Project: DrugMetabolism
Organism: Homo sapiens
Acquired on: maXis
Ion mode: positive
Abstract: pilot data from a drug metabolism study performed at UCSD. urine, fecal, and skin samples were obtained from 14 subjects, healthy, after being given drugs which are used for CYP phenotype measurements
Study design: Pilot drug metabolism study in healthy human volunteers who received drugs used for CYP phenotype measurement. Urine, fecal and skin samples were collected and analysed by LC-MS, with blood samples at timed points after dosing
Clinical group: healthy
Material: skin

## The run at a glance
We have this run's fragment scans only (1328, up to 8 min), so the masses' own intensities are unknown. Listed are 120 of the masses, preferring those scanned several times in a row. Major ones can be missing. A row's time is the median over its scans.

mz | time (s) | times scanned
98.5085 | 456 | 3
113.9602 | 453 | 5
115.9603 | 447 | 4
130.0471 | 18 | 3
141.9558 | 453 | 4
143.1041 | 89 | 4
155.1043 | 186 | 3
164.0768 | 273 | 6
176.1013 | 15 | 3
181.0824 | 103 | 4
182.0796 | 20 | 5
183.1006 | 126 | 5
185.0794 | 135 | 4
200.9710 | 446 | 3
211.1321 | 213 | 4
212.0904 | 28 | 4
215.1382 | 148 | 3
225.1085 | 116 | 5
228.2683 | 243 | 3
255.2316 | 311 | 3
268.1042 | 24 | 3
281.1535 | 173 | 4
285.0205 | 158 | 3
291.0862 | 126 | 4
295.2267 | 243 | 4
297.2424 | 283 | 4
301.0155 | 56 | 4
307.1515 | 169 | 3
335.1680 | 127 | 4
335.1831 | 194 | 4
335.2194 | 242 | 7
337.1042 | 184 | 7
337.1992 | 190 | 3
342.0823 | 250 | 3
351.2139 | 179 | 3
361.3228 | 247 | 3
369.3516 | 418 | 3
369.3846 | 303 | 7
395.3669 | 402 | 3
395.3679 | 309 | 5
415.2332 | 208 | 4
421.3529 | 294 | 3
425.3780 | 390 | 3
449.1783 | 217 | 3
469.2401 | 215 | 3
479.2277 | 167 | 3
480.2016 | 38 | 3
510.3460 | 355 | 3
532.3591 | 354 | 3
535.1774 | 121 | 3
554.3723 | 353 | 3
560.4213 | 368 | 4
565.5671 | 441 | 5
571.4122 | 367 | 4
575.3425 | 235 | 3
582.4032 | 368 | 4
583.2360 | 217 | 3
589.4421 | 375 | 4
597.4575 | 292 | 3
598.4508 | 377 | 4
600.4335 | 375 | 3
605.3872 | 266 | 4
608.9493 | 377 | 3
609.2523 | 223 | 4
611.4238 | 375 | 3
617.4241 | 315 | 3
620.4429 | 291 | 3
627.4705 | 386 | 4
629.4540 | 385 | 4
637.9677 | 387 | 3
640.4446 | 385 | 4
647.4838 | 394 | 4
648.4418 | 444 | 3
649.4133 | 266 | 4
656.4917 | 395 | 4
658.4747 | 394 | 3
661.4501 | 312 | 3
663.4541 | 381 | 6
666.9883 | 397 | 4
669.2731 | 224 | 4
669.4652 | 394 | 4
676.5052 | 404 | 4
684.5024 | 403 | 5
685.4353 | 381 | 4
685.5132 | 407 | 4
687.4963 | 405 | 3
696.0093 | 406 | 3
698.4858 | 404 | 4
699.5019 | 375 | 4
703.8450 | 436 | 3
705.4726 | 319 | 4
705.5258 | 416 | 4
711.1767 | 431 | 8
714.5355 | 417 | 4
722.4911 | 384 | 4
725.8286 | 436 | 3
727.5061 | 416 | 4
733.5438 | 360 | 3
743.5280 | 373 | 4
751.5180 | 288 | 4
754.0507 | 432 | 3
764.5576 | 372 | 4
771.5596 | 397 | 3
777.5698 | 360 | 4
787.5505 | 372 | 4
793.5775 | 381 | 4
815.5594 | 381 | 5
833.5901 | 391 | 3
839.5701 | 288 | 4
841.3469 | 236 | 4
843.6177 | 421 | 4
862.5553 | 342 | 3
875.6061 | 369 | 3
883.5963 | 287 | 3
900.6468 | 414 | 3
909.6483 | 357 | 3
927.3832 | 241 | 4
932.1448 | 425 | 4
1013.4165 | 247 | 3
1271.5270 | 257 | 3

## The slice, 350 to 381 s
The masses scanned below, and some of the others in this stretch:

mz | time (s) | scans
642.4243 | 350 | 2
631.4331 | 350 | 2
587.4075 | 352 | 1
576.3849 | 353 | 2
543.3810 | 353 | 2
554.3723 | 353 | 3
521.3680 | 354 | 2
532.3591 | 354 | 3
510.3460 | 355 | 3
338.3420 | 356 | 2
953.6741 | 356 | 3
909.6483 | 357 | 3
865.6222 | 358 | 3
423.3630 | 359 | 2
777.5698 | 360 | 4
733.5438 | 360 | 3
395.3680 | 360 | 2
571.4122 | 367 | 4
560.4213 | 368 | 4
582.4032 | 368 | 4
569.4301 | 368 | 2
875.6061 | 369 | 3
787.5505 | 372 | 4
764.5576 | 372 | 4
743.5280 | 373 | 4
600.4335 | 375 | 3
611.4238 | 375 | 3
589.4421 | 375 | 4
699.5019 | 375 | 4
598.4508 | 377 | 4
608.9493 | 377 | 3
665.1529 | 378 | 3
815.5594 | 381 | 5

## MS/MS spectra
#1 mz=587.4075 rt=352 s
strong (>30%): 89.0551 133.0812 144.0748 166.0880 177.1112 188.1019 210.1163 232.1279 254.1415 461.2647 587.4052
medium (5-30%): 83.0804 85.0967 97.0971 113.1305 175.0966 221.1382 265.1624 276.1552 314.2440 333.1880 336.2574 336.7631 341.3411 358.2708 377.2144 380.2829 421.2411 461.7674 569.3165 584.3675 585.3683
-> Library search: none. Formula: undetermined. Small ions: 144.0748 C5H10N3O2+, 113.1305 C8H17+.

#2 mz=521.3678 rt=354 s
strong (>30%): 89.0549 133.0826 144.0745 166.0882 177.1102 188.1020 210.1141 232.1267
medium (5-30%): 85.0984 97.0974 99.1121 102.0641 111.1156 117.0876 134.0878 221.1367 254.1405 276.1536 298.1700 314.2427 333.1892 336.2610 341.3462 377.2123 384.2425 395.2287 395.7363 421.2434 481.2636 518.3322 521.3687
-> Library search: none. Formula: undetermined. Small ions: 144.0745 C5H10N3O2+, 111.1156 C8H15+, 102.0641 C3H8N3O+.

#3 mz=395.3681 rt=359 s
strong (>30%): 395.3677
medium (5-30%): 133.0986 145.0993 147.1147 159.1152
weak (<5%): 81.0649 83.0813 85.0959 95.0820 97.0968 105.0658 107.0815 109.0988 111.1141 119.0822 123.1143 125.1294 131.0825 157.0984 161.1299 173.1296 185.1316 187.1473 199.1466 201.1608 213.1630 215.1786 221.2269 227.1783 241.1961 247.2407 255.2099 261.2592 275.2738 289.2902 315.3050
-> Tentative composition C29H47+. (p = 0.88). Likely class: Steroids and steroid derivatives.
Ranked candidates: 19% Ikshusterol, CCC(CCC(C)C1CCC2C3C(O)C=C4CC(O)CCC4(C)C3CCC12C)C(C)C as [M+H-2H2O]+ | 4% Stigmast-4-ene-3,6-diol, CCC(CCC(C)C1CCC2C3CC(O)C4=CC(O)CCC4(C)C3CCC12C)C(C)C as [M+H-2H2O]+ | 4% CCC(CCC(C)C1CCC2C3C=CC4=CC=CCC4(C)C3CCC12C)C(C)C as [M+H]+ | 73% something else
Assigned peaks: 145.0993 C11H13+ | 147.1147 C11H15+ | 159.1152 C12H15+ | 185.1316 C14H17+ | 187.1473 C14H19+ | 199.1466 C15H19+ | 201.1608 C15H21+ | 213.1630 C16H21+ | 215.1786 C16H23+ | 221.2269 C16H29+ | 227.1783 C17H23+ | 241.1961 C18H25+ | 247.2407 C18H31+ | 255.2099 C19H27+ | 261.2592 C19H33+ | 275.2738 C20H35+ | 289.2902 C21H37+ | 315.3050 C23H39+ loss of C6H8 | 395.3677 C29H47+ (precursor)

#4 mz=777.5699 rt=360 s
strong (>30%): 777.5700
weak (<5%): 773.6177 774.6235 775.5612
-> Composition C40H82NaO12+; not identified further. This ion alone may not settle the call.

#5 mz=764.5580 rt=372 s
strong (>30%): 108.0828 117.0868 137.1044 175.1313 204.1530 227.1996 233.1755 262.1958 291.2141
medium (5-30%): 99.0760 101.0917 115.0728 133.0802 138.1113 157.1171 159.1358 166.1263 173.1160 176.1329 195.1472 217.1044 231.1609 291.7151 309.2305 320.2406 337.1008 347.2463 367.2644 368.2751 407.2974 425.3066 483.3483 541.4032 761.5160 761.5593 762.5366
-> Tentative composition C42H79NNaO9+. This ion alone may not settle the call. Much of the strong signal is not assigned to this ion.

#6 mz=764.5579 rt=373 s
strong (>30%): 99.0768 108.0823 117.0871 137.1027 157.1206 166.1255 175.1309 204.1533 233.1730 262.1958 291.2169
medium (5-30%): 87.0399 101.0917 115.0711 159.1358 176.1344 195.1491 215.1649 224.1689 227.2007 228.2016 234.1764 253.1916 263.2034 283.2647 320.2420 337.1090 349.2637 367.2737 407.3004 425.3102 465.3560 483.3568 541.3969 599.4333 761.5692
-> Tentative composition C42H79NNaO9+. This ion alone may not settle the call.

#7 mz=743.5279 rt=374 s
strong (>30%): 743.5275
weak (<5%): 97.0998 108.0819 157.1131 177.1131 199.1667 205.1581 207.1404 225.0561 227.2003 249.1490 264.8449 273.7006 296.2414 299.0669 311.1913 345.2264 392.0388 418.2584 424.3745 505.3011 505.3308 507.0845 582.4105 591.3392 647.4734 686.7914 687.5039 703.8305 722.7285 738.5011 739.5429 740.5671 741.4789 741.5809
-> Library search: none. Formula: undetermined. Small ions: 108.0819 C7H10N+, 97.0998 C7H13+.

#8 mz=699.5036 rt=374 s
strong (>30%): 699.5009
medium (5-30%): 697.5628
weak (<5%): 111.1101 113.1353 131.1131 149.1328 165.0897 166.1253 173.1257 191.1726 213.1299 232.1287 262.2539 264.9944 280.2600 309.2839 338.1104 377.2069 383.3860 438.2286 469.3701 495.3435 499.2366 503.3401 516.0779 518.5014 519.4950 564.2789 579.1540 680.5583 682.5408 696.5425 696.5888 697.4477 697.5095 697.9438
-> Likely inorganic or metal-containing ion. A better scan would help confirm this. (p = 0.70)

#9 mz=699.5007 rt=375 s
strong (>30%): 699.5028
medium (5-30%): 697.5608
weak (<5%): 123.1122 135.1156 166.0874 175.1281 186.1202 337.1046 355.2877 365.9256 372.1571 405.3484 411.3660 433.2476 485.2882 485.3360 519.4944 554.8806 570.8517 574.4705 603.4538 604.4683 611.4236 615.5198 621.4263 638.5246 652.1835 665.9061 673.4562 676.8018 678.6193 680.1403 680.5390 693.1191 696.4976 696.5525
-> Likely inorganic or metal-containing ion. A better scan would help confirm this. (p = 0.71)

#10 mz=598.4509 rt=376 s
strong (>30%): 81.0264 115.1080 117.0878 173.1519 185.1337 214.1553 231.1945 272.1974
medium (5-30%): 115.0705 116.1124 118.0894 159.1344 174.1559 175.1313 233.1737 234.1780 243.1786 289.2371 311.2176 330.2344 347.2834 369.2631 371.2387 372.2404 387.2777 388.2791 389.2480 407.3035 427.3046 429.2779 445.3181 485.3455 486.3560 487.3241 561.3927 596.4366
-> Tentative composition C30H64NO10+. A better scan would help confirm this.

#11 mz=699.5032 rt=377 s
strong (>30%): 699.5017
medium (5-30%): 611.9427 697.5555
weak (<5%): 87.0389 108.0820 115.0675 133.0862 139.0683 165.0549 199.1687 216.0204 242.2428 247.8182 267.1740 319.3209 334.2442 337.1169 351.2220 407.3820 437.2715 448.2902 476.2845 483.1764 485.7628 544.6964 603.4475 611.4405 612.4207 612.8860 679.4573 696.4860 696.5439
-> Likely inorganic or metal-containing ion. A better scan would help confirm this. (p = 0.74)

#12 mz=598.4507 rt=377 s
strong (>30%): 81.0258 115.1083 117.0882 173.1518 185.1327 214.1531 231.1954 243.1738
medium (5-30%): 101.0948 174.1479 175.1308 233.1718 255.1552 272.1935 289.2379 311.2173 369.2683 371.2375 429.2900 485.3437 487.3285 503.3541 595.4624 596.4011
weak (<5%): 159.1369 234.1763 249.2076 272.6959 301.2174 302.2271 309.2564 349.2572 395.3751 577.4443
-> Likely formula C30H60O10 ([M+NH4]+, ion C30H64NO10+). (p = 0.74).
Assigned peaks: 101.0948 C6H13O+ | 159.1369 C9H19O2+ | 173.1518 C10H21O2+ | 174.1479 C9H20NO2+ | 175.1308 C9H19O3+ | 185.1327 C14H17+ | 231.1954 C13H27O3+ | 233.1718 C12H25O4+ | 243.1738 C17H23O+ | 255.1552 C14H23O4+ | 289.2379 C16H33O4+ | 309.2564 C23H33+ | 311.2173 C18H31O4+ | 349.2572 C18H37O6+ | 485.3437 C27H49O7+ | 503.3541 C27H51O8+

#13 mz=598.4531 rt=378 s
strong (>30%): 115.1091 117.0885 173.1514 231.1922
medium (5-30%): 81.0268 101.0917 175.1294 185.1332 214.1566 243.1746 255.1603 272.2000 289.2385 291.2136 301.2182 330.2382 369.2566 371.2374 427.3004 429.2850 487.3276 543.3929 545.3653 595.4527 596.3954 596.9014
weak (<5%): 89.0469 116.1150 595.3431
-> Tentative composition C30H64NO10+. A better scan would help confirm this. (p = 0.75).
Assigned peaks: 173.1514 C10H21O2+ | 185.1332 C14H17+ | 214.1566 C15H20N+ | 231.1922 C13H27O3+ | 243.1746 C17H23O+ | 272.2000 C18H26NO+ | 291.2136 C15H31O5+

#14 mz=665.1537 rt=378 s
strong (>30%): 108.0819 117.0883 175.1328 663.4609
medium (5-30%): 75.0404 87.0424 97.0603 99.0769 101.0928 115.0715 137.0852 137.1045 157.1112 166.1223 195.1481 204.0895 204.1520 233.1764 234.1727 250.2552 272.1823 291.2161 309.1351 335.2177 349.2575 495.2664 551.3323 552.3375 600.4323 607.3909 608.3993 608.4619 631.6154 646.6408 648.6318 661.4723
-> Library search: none. Formula: undetermined. Small ions: 108.0819 C7H10N+, 87.0424 C4H7O2+.

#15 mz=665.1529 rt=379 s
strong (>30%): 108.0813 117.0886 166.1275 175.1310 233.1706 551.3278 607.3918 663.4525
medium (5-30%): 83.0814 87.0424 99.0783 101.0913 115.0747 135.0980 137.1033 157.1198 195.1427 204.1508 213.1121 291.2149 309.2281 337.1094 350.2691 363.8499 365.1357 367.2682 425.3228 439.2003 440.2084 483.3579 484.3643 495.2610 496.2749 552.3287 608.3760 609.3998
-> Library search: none. Formula: undetermined. Small ions: 108.0813 C7H10N+, 87.0424 C4H7O2+.

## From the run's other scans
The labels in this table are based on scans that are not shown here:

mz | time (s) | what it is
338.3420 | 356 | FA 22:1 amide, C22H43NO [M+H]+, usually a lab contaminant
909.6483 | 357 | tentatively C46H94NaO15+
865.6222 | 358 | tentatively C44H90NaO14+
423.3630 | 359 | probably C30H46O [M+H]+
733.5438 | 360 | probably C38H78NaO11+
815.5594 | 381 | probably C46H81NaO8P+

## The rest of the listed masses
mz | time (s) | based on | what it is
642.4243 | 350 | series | likely an ethoxylated polymer, in a series 44.026 Da apart in neutral mass
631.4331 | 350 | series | likely an ethoxylated polymer, in a series 44.026 Da apart in neutral mass
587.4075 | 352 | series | likely an ethoxylated polymer, in a series 44.026 Da apart in neutral mass
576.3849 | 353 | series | likely an ethoxylated polymer, in a series 44.026 Da apart in neutral mass
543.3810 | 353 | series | likely an ethoxylated polymer, in a series 44.026 Da apart in neutral mass
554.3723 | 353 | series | likely an ethoxylated polymer, in a series 44.026 Da apart in neutral mass
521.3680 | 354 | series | likely an ethoxylated polymer, in a series 44.026 Da apart in neutral mass
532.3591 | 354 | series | likely an ethoxylated polymer, in a series 44.026 Da apart in neutral mass
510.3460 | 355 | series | likely an ethoxylated polymer, in a series 44.026 Da apart in neutral mass
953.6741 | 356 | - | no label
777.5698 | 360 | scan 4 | probably C40H82NaO12+
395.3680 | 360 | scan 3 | tentatively C29H47+
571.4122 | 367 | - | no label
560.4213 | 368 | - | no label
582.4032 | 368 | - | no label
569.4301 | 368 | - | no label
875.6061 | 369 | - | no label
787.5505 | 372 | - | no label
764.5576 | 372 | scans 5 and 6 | tentatively C42H79NNaO9+ (the spectrum may be mixed)
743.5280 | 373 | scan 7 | no label
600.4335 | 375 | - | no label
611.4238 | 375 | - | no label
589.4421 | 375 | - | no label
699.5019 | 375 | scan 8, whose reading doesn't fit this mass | no label
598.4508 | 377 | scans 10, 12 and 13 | probably C30H60O10 [M+NH4]+
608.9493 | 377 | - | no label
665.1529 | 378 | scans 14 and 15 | no label